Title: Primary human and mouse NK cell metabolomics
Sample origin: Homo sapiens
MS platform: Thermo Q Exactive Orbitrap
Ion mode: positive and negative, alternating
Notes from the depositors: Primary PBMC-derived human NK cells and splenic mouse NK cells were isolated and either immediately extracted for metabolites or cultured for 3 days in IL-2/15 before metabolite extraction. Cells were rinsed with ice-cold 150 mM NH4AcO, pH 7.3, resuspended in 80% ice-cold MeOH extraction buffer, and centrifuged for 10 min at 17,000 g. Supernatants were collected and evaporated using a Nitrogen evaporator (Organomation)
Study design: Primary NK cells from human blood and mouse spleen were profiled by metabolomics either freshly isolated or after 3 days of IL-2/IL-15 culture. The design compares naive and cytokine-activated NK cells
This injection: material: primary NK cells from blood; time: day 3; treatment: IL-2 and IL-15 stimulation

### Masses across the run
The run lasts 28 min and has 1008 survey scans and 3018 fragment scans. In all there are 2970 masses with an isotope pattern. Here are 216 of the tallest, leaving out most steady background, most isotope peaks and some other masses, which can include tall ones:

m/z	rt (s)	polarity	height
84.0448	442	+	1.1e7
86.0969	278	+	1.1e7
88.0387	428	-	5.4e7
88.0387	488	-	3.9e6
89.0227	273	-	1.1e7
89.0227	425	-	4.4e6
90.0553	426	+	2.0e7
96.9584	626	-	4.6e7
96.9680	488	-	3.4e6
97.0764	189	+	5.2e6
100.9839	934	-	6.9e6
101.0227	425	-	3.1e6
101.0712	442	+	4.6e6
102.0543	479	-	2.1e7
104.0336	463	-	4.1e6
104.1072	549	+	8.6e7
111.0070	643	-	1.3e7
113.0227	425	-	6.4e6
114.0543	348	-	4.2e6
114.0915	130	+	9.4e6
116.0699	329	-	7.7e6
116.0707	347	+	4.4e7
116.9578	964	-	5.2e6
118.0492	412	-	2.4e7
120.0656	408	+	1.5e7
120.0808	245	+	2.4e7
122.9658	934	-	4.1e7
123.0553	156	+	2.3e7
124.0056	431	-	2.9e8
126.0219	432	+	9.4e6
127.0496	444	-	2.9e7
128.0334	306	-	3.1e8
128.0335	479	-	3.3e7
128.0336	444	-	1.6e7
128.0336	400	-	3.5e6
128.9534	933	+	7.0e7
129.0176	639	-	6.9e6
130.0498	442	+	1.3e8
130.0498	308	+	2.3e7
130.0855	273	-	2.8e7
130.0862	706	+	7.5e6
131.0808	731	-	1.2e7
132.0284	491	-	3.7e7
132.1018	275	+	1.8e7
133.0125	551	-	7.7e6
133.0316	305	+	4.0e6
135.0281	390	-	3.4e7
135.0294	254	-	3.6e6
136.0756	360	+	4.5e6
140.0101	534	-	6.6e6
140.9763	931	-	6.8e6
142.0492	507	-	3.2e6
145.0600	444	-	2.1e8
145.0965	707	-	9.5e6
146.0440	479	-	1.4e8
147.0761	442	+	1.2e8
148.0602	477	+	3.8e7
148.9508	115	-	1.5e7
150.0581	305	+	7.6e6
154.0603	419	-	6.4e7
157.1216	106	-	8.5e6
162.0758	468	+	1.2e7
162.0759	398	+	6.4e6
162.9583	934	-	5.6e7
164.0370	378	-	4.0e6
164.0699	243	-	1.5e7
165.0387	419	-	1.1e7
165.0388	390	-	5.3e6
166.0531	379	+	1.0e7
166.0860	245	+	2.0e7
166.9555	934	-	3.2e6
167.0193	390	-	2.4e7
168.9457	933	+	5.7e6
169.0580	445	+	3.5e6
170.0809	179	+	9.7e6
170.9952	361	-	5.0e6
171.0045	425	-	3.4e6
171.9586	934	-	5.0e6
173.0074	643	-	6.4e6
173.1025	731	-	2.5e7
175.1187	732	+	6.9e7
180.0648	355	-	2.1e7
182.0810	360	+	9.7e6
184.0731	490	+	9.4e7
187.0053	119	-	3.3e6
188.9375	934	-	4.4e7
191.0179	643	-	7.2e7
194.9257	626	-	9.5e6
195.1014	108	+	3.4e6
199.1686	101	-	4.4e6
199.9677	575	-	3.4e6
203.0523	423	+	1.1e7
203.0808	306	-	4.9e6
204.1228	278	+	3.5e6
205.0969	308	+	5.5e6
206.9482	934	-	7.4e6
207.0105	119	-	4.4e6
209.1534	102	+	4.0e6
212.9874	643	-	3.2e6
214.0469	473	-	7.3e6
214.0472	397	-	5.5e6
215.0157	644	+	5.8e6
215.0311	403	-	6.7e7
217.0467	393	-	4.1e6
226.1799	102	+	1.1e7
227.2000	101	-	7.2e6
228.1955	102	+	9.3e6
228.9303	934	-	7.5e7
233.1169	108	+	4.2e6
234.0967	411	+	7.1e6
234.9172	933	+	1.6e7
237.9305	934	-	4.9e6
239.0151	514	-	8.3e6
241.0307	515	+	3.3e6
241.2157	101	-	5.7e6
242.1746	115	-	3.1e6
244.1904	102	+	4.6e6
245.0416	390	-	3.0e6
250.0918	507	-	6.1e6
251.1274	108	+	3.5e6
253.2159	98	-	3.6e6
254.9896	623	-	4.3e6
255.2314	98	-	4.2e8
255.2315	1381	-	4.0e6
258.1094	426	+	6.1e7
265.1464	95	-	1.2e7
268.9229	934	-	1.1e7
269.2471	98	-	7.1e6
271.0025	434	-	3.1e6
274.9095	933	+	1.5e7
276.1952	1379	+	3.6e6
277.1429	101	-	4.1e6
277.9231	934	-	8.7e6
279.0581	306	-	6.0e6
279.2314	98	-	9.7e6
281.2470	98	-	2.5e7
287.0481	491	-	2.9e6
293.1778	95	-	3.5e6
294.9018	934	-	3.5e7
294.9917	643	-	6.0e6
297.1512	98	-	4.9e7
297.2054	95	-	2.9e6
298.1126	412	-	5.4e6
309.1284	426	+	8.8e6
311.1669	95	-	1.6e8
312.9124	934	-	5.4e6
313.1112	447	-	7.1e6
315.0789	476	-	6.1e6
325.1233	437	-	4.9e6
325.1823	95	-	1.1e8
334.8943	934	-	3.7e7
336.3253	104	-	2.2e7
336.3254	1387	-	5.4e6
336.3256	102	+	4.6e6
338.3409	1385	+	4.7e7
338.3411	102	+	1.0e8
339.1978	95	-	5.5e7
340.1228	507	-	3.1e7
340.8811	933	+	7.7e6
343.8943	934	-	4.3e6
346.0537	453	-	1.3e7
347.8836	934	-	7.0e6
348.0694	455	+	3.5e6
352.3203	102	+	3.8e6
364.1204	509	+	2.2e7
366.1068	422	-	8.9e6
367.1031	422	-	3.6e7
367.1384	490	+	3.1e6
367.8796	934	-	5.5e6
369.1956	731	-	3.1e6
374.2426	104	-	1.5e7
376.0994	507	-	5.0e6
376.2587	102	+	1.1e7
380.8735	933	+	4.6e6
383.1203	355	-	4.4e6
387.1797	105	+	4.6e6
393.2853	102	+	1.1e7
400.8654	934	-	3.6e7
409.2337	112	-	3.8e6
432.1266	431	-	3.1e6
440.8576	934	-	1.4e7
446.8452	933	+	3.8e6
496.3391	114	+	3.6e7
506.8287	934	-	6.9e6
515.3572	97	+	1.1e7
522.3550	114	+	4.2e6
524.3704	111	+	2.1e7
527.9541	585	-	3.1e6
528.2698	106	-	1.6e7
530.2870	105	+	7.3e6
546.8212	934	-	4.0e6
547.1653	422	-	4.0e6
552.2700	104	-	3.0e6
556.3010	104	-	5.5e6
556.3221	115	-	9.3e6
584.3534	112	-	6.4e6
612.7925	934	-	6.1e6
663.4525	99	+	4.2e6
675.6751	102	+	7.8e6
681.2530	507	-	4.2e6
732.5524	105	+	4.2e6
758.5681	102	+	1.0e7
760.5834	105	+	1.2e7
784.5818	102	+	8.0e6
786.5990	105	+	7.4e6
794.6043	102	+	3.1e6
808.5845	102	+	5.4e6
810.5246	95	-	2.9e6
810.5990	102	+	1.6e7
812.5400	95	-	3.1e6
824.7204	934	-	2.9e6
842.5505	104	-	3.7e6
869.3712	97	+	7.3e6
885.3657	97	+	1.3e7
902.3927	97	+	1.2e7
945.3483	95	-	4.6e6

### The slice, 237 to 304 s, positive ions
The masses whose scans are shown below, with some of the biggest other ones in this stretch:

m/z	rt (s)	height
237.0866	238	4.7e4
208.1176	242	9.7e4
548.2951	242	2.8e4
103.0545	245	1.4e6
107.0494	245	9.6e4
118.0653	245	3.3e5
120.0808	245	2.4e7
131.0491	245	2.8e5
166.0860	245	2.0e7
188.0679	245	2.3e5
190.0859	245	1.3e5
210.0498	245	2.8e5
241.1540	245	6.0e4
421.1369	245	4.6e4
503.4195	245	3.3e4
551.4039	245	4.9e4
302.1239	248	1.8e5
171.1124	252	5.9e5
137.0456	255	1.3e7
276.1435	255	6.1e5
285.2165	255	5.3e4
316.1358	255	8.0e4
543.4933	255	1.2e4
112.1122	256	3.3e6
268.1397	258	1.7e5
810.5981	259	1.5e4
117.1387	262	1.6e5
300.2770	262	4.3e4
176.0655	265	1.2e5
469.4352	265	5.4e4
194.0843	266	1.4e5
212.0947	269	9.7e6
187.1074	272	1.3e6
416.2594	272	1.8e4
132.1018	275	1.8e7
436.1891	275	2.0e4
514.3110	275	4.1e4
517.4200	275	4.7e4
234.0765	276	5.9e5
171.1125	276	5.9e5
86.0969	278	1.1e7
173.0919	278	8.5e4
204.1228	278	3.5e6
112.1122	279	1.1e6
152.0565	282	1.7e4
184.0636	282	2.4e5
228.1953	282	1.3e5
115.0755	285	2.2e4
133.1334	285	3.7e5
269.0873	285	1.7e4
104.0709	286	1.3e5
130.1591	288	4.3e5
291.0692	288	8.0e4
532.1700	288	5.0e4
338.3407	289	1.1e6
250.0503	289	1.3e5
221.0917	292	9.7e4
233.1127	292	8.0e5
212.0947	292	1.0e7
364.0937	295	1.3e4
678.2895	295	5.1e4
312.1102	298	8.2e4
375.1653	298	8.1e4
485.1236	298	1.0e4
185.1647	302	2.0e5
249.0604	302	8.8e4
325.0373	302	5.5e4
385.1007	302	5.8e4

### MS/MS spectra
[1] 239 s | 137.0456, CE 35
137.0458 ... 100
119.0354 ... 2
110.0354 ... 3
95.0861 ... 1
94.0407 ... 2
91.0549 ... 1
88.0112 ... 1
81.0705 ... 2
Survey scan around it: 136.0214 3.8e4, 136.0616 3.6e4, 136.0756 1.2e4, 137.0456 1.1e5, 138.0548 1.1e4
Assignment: Likely Hypoxanthine, Oc1ncnc2nc[nH]c12 (C5H4N4O, [M+H]+). Estimated probability 0.86.
Assigned peaks:
137.0458 C5H5N4O+ precursor
119.0354 C5H3N4+ (H2O lost)
110.0354 C4H4N3O+ (HCN lost)
94.0407 C4H4N3+ (HNCO lost)
Possible structures for C5H4N4O [M+H]+ (probability):
Hypoxanthine, Oc1ncnc2nc[nH]c12, p=0.86
other, p=0.14

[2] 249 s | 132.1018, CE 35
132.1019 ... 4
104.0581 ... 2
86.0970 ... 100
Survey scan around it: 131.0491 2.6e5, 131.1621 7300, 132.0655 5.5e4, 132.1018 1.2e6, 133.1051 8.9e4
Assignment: Composition C6H14NO2+; not identified further. This scan alone may not settle the call. Estimated probability 0.98.
Assigned peaks:
132.1019 C6H14NO2+ precursor
86.0970 C5H12N+ (CH2O2 lost)
Possible structures for C6H13NO2 [M+H]+ (probability):
Isoleucine, CCC(C)C(N)C(=O)O, p=0.25
Leucine, CC(C)CC(N)C(=O)O, p=0.04
other, p=0.71

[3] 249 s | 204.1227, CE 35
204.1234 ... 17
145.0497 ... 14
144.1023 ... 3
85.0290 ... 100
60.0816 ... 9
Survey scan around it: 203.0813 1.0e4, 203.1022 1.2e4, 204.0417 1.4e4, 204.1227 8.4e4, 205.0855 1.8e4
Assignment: Composition C9H18NO4+; not identified further. Estimated probability 1.00. Class: Carboxylic acids and derivatives.
Assigned peaks:
204.1234 C9H18NO4+ precursor
145.0497 C6H9O4+ (C3H9N lost)
85.0290 C4H5O2+
60.0816 C3H10N+

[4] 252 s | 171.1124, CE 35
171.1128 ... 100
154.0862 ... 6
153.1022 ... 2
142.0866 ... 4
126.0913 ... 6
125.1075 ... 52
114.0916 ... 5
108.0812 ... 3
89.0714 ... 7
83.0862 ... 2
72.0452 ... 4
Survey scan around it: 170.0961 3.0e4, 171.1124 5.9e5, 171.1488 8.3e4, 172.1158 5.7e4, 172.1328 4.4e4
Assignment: Composition C8H15N2O2+; not identified further. Estimated probability 0.99.
Assigned peaks:
171.1128 C8H15N2O2+ precursor
154.0862 C8H12NO2+ (NH3 lost)
153.1022 C8H13N2O+ (H2O lost)
142.0866 C7H12NO2+ (CH3N lost)
126.0913 C7H12NO+ (CH3NO lost)
125.1075 C7H13N2+ (CH2O2 lost)
114.0916 C6H12NO+ (C2H3NO lost)
108.0812 C7H10N+ (CH5NO2 lost)
89.0714 C3H9N2O+ (C5H6O lost)
83.0862 C6H11+ (C2H4N2O2 lost)
72.0452 C3H6NO+ (C5H9NO lost)

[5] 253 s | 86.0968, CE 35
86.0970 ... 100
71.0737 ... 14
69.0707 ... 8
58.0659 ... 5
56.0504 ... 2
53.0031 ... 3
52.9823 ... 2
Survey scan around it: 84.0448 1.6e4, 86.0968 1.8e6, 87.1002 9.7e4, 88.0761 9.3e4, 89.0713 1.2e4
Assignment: Elutes with scan 2, whose fragments include this mass, so it may be a piece formed before the scan. Going by this scan only: Composition C5H12N+; not identified further. Estimated probability 1.00.
Assigned peaks:
86.0970 C5H12N+ precursor
69.0707 C5H9+ (NH3 lost)
58.0659 C3H8N+ (C2H4 lost)
56.0504 C3H6N+ (C2H6 lost)

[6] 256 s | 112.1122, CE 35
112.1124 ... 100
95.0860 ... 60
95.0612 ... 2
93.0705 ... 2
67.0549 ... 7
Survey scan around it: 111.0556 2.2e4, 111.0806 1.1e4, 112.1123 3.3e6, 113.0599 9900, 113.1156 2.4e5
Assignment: Composition C7H14N+; not identified further. Estimated probability 1.00.
Assigned peaks:
112.1124 C7H14N+ precursor
95.0860 C7H11+ (NH3 lost)
67.0549 C5H7+ (C2H7N lost)

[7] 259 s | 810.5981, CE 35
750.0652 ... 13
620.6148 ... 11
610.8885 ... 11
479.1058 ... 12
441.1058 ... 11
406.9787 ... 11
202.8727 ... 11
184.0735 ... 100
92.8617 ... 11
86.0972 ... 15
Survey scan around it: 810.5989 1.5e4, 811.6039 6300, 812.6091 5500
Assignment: PC 38:4, C46H84NO8P, [M+H]+; phosphatidylcholine by its class-specific fragments. Sum composition; the individual chains are not resolved.
Assigned peaks:
620.6148 C44H78N+
184.0735 C5H15NO4P+
86.0972 C5H12N+

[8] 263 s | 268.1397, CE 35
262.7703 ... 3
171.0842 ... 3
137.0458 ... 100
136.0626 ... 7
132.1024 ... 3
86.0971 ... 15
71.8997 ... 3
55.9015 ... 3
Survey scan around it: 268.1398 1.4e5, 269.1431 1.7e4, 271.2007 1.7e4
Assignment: C11H18N5O3+; most likely C11H17N5O3 as [M+H]+. No structure assigned. Estimated probability 0.90. Class: Carboxylic acids and derivatives.
Assigned peaks:
137.0458 C5H5N4O+
136.0626 C5H6N5+
86.0971 C5H12N+

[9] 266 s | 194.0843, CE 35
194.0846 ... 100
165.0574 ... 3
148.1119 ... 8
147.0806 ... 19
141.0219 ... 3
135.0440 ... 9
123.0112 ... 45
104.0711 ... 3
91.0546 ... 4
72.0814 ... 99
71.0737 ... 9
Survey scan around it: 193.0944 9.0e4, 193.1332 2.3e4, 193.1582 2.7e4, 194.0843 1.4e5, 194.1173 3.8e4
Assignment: [M+H-H2O]+ of C7H17NO4S; a weak lead is 3-[2-hydroxypropyl(methyl)amino]propane-1-sulfonic acid, CC(O)CN(C)CCCS(=O)(=O)O or something close to it. Estimated probability 0.50.
Assigned peaks:
194.0846 C7H16NO3S+ precursor
123.0112 C3H7O3S+ (C4H9N lost)
72.0814 C4H10N+
Possible structures for C7H17NO4S [M+H-H2O]+ (probability):
3-[2-hydroxypropyl(methyl)amino]propane-1-sulfonic acid, CC(O)CN(C)CCCS(=O)(=O)O, p=0.27
C[N+](C)(CCO)CCCS(=O)(=O)[O-], p=0.03
other, p=0.70

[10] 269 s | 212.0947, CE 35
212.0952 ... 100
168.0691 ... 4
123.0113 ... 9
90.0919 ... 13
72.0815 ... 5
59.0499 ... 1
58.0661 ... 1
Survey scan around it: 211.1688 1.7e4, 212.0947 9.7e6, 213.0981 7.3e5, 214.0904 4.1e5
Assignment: Composition C7H18NO4S+; not identified further. Estimated probability 1.00. Class: Organic sulfonic acids and derivatives.
Assigned peaks:
212.0952 C7H18NO4S+ precursor
168.0691 C5H14NO3S+ (C2H4O lost)
123.0113 C3H7O3S+ (C4H11NO lost)
90.0919 C4H12NO+
72.0815 C4H10N+
59.0499 C3H7O+
58.0661 C3H8N+

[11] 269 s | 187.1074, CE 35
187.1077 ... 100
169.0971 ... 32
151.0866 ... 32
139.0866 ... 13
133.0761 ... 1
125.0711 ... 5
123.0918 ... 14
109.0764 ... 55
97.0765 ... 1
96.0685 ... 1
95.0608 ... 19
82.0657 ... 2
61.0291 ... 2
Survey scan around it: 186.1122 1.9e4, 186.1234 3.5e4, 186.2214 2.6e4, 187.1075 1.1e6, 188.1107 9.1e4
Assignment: C8H15N2O3+; most likely C8H14N2O3 as [M+H]+. No structure assigned. Estimated probability 0.92. Class: Azoles.
Assigned peaks:
187.1077 C8H15N2O3+ precursor
169.0971 C8H13N2O2+ (H2O lost)
151.0866 C8H11N2O+ (2 H2O lost)
139.0866 C7H11N2O+ (CH4O2 lost)
125.0711 C6H9N2O+ (C2H6O2 lost)
123.0918 C7H11N2+ (CH2O2 + H2O lost)
109.0764 C6H9N2+ (C2H6O3 lost)
95.0608 C5H7N2+ (C3H8O3 lost)

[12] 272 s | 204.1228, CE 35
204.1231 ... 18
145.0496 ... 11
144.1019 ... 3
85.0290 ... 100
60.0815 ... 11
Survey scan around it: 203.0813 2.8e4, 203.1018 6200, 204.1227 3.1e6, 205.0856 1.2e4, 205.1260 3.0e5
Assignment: Composition C9H18NO4+; not identified further. Estimated probability 1.00. Class: Carboxylic acids and derivatives.
Assigned peaks:
204.1231 C9H18NO4+ precursor
145.0496 C6H9O4+ (C3H9N lost)
85.0290 C4H5O2+
60.0815 C3H10N+

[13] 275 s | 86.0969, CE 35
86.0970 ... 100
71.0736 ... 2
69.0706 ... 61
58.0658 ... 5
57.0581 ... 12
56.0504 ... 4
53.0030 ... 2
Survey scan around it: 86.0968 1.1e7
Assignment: This mass peaks at the same time as that of scan 2, whose fragments include this mass, so it may be a piece formed before the scan. Going by this scan only: Composition C5H12N+; not identified further. Possibly formed in the source. Estimated probability 1.00.
Assigned peaks:
86.0970 C5H12N+ precursor
69.0706 C5H9+ (NH3 lost)
58.0658 C3H8N+ (C2H4 lost)
56.0504 C3H6N+ (C2H6 lost)

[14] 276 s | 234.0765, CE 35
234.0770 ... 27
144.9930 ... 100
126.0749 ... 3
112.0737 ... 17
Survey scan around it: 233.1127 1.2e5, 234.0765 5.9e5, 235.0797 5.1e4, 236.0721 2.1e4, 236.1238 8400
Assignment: C7H17NNaO4S+; most likely C7H17NO4S as [M+Na]+. No structure assigned. Estimated probability 0.87. Class: Organic sulfonic acids and derivatives.
Assigned peaks:
234.0770 C7H17NNaO4S+ precursor
144.9930 C3H6NaO3S+ (C4H11NO lost)
112.0737 C4H11NNaO+
Possible structures for C7H17NO4S [M+Na]+ (probability):
C[N+](C)(CCO)CCCS(=O)(=O)[O-], p=0.32
other, p=0.68

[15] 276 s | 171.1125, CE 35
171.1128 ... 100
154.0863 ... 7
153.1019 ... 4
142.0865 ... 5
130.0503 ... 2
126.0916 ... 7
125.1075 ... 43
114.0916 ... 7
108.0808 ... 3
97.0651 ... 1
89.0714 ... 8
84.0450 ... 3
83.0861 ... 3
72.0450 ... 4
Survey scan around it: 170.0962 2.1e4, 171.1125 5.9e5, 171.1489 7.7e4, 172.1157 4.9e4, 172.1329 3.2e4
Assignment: Composition C8H15N2O2+; not identified further. Estimated probability 0.99.
Assigned peaks:
171.1128 C8H15N2O2+ precursor
154.0863 C8H12NO2+ (NH3 lost)
153.1019 C8H13N2O+ (H2O lost)
142.0865 C7H12NO2+ (CH3N lost)
126.0916 C7H12NO+ (CH3NO lost)
125.1075 C7H13N2+ (CH2O2 lost)
114.0916 C6H12NO+ (C2H3NO lost)
108.0808 C7H10N+ (CH5NO2 lost)
89.0714 C3H9N2O+ (C5H6O lost)
84.0450 C4H6NO+ (C4H9NO lost)
83.0861 C6H11+ (C2H4N2O2 lost)
72.0450 C3H6NO+ (C5H9NO lost)

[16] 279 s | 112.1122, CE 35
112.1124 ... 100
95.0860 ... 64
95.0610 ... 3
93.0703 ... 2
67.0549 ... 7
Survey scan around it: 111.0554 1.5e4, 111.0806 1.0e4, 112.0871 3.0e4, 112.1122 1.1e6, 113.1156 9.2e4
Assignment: Composition C7H14N+; not identified further. Estimated probability 1.00.
Assigned peaks:
112.1124 C7H14N+ precursor
95.0860 C7H11+ (NH3 lost)
67.0549 C5H7+ (C2H7N lost)

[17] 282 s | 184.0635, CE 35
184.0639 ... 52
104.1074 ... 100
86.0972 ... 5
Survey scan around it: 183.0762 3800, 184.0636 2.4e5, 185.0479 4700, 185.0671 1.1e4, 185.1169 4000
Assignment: Likely choline sulfate, C[N+](C)(C)CCOS(=O)(=O)[O-] (C5H13NO4S, [M+H]+). Estimated probability 0.82. Class: Organic sulfuric acids and derivatives.
Assigned peaks:
184.0639 C5H14NO4S+ precursor
104.1074 C5H14NO+ choline
86.0972 C5H12N+ (H2O4S lost)
Possible structures for C5H13NO4S [M+H]+ (probability):
choline sulfate, C[N+](C)(C)CCOS(=O)(=O)[O-], p=0.82
other, p=0.18

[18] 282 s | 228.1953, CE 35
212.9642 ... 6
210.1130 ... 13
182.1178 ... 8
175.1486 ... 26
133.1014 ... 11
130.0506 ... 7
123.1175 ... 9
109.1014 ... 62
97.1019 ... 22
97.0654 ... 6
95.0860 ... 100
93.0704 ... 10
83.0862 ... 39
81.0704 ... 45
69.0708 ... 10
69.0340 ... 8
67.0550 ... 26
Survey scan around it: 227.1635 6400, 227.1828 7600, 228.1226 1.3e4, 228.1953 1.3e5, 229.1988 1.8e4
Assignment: Composition C13H26NO2+; not identified further. Estimated probability 1.00.
Assigned peaks:
175.1486 C13H19+ (2 H2O + NH3 lost)
133.1014 C10H13+
123.1175 C9H15+
109.1014 C8H13+
97.1019 C7H13+
97.0654 C6H9O+
95.0860 C7H11+
93.0704 C7H9+
83.0862 C6H11+
81.0704 C6H9+
69.0708 C5H9+
69.0340 C4H5O+
67.0550 C5H7+

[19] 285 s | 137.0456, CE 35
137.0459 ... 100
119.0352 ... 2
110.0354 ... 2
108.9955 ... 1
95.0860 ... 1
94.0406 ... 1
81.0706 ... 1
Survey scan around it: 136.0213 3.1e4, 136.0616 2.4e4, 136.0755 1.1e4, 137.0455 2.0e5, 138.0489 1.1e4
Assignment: C5H5N4O+; most likely C5H4N4O as [M+H]+. No structure assigned. Estimated probability 1.00. Class: Imidazopyrimidines.
Assigned peaks:
137.0459 C5H5N4O+ precursor
119.0352 C5H3N4+ (H2O lost)
110.0354 C4H4N3O+ (HCN lost)
94.0406 C4H4N3+ (HNCO lost)
Possible structures for C5H4N4O [M+H]+ (probability):
Hypoxanthine, Oc1ncnc2nc[nH]c12, p=0.34
Allopurinol, Oc1ncnc2n[nH]cc12, p=0.07
other, p=0.59

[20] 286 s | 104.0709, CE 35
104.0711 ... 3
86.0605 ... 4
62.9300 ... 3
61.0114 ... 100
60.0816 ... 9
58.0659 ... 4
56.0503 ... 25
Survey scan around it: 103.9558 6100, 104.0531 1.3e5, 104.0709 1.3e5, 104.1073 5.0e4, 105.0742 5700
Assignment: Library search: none. Formula: undetermined. Small ions: 60.0816 C3H10N+, 56.0503 C3H6N+. The spectrum may be mixed.

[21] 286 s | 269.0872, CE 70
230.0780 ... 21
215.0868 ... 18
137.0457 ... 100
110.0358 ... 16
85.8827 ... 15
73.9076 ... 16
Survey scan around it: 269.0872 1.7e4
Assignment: Tentatively Allopurinol riboside, OCC1OC(n2ncc3c(O)ncnc32)C(O)C1O (C10H12N4O5, [M+H]+). Estimated probability 0.55.
Assigned peaks:
230.0780 C8H12N3O5+ (C2HN lost)
137.0457 C5H5N4O+
110.0358 C4H4N3O+
Possible structures for C10H12N4O5 [M+H]+ (probability):
Allopurinol riboside, OCC1OC(n2ncc3c(O)ncnc32)C(O)C1O, p=0.55
Inosine, O=c1nc[nH]c2c1ncn2C1OC(CO)C(O)C1O, p=0.24
other, p=0.21

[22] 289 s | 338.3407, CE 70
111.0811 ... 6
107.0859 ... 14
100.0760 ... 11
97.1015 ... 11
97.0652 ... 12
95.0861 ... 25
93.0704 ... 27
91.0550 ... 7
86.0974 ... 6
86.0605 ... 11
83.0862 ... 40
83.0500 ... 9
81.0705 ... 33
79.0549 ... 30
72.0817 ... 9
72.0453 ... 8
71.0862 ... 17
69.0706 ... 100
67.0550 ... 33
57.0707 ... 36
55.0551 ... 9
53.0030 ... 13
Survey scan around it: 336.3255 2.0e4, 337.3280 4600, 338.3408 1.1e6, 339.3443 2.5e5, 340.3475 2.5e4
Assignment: Tentative composition C22H44NO+. This spectrum alone may not be enough to confirm it. Estimated probability 0.79.
Assigned peaks:
111.0811 C7H11O+
107.0859 C8H11+
100.0760 C5H10NO+
97.1015 C7H13+
97.0652 C6H9O+
95.0861 C7H11+
93.0704 C7H9+
91.0550 C7H7+
86.0974 C5H12N+
86.0605 C4H8NO+
83.0862 C6H11+
83.0500 C5H7O+
81.0705 C6H9+
79.0549 C6H7+
72.0817 C4H10N+
72.0453 C3H6NO+
71.0862 C5H11+
69.0706 C5H9+
67.0550 C5H7+
57.0707 C4H9+
55.0551 C4H7+
53.0030 C3HO+

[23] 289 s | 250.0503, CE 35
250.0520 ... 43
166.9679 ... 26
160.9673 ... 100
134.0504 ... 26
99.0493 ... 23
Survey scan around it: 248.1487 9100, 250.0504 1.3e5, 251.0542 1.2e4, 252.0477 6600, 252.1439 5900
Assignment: Composition C7H17KNO4S+; not identified further. This ion alone may not settle the call. Estimated probability 0.96.
Assigned peaks:
250.0520 C7H17KNO4S+ precursor
160.9673 C3H6KO3S+ (C4H11NO lost)

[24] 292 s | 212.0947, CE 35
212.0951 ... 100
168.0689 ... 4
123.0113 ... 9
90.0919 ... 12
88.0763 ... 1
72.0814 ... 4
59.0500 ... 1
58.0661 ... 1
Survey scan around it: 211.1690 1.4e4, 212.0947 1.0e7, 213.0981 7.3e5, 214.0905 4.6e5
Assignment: Composition C7H18NO4S+; not identified further. Estimated probability 1.00. Class: Organic sulfonic acids and derivatives.
Assigned peaks:
212.0951 C7H18NO4S+ precursor
168.0689 C5H14NO3S+ (C2H4O lost)
123.0113 C3H7O3S+ (C4H11NO lost)
90.0919 C4H12NO+
88.0763 C4H10NO+
72.0814 C4H10N+
59.0500 C3H7O+
58.0661 C3H8N+

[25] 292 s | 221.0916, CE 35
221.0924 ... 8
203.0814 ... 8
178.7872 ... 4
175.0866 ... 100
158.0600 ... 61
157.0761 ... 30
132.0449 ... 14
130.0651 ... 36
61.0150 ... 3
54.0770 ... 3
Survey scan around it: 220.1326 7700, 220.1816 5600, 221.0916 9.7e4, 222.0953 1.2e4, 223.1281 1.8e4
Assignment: Tentatively Oxindolylalanine, NC(CC1C(=O)Nc2ccccc21)C(=O)O (C11H12N2O3, [M+H]+). Estimated probability 0.64. Class: Indoles and derivatives.
Assigned peaks:
221.0924 C11H13N2O3+ precursor
203.0814 C11H11N2O2+ (H2O lost)
175.0866 C10H11N2O+ (CH2O2 lost)
158.0600 C10H8NO+ (CH5NO2 lost)
157.0761 C10H9N2+ (CH2O2 + H2O lost)
132.0449 C8H6NO+ (C3H7NO2 lost)
130.0651 C9H8N+ (C2H5NO3 lost)
Possible structures for C11H12N2O3 [M+H]+ (probability):
Oxindolylalanine, NC(CC1C(=O)Nc2ccccc21)C(=O)O, p=0.64
O=C(O)C1CC2c3ccccc3NOC2N1, p=0.04
2-(3-amino-2-oxo-3,4-dihydro-1H-quinolin-4-yl)acetic acid, NC1C(=O)Nc2ccccc2C1CC(=O)O, p=0.04
O=C(O)C1CC2(O)c3ccccc3NC2N1, p=0.03
other, p=0.25

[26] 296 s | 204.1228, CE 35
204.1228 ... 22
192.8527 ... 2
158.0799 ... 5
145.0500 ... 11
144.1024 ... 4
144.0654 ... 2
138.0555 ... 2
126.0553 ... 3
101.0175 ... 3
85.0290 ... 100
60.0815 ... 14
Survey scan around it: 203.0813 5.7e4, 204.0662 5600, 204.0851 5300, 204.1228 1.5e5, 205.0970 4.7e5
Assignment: Composition C9H18NO4+; not identified further. Estimated probability 1.00. Class: Carboxylic acids and derivatives.
Assigned peaks:
204.1228 C9H18NO4+ precursor
145.0500 C6H9O4+ (C3H9N lost)
144.1024 C7H14NO2+ (C2H4O2 lost)
85.0290 C4H5O2+
60.0815 C3H10N+

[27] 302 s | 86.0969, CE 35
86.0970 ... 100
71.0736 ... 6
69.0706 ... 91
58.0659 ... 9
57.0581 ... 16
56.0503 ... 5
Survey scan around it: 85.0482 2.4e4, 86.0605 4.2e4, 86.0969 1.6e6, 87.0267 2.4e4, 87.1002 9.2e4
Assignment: This mass peaks at the same time as that of scan 2, which has this ion among its fragments, so it may be a piece formed before the scan. Going by this scan only: C5H12N+; most likely C5H11N as [M+H]+. No structure assigned. Estimated probability 0.82.
Assigned peaks:
86.0970 C5H12N+ precursor
69.0706 C5H9+ (NH3 lost)
58.0659 C3H8N+ (C2H4 lost)
56.0503 C3H6N+ (C2H6 lost)

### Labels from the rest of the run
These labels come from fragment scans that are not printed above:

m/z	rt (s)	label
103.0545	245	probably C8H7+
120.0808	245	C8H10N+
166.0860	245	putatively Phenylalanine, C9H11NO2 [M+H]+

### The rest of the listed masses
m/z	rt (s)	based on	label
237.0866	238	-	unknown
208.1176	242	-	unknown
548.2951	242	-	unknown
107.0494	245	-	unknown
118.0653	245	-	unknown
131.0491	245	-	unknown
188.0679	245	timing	probably [M+Na]+ of the molecule that gives 166.0860 (putatively Phenylalanine)
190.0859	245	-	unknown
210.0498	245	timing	probably [M+2Na-H]+ of the molecule that gives 166.0860 (putatively Phenylalanine)
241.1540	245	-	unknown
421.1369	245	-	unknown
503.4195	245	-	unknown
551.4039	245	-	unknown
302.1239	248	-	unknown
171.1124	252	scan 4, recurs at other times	C8H15N2O2+ (perhaps background, or a peak's tail)
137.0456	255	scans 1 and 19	likely Hypoxanthine, C5H4N4O [M+H]+
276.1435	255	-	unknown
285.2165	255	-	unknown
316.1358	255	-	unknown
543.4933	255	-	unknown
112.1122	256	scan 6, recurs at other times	C7H14N+ (perhaps background, or a peak's tail)
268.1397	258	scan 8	probably C11H17N5O3 [M+H]+
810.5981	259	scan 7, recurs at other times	PC 38:4, C46H84NO8P [M+H]+ (perhaps background, or a peak's tail)
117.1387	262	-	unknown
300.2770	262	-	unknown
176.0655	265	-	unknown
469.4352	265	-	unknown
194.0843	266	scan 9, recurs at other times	tentatively 3-[2-hydroxypropyl(methyl)amino]propane-1-sulfonic acid or an isomer, C7H17NO4S [M+H-H2O]+, usually a lab contaminant (perhaps background, or a peak's tail)
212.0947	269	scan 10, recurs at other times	C7H18NO4S+ (perhaps background, or a peak's tail)
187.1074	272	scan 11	probably C8H14N2O3 [M+H]+
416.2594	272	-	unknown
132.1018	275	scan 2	probably C6H14NO2+
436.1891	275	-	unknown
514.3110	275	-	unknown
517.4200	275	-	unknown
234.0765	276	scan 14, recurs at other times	probably C7H17NO4S [M+Na]+ (perhaps background, or a peak's tail)
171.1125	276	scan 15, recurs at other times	C8H15N2O2+ (perhaps background, or a peak's tail)
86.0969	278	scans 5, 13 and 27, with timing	C5H12N+, probably an in-source fragment of the molecule that gives 132.1018 (C6H14NO2+)
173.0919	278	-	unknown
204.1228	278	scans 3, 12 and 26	C9H18NO4+
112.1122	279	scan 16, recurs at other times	C7H14N+ (perhaps background, or a peak's tail)
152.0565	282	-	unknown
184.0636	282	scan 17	likely choline sulfate, C5H13NO4S [M+H]+
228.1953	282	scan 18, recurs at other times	C13H26NO2+ (perhaps background, or a peak's tail)
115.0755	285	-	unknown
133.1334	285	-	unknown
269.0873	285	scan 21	tentatively Allopurinol riboside, C10H12N4O5 [M+H]+
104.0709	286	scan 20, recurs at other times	unknown (perhaps background, or a peak's tail)
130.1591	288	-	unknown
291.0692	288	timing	probably [M+Na]+ of the molecule that gives 269.0873 (tentatively Allopurinol riboside)
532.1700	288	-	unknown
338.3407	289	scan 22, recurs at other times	tentatively C22H44NO+ (perhaps background, or a peak's tail)
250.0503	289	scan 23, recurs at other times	probably C7H17KNO4S+ (perhaps background, or a peak's tail)
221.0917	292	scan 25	tentatively Oxindolylalanine, C11H12N2O3 [M+H]+
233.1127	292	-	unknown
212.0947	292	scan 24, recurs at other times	C7H18NO4S+ (perhaps background, or a peak's tail)
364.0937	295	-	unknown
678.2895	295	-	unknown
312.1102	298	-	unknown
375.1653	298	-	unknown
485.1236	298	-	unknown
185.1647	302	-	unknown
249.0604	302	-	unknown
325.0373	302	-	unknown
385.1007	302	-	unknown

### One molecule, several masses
- At 245 s, 3 masses probably come from one molecule, putatively Phenylalanine (C9H11NO2): 166.0860 [M+H]+, 188.0679 [M+Na]+ and 210.0498 [M+2Na-H]+.
- At 285 s, 2 masses probably come from one molecule, tentatively Allopurinol riboside (C10H12N4O5): 269.0873 [M+H]+ and 291.0692 [M+Na]+.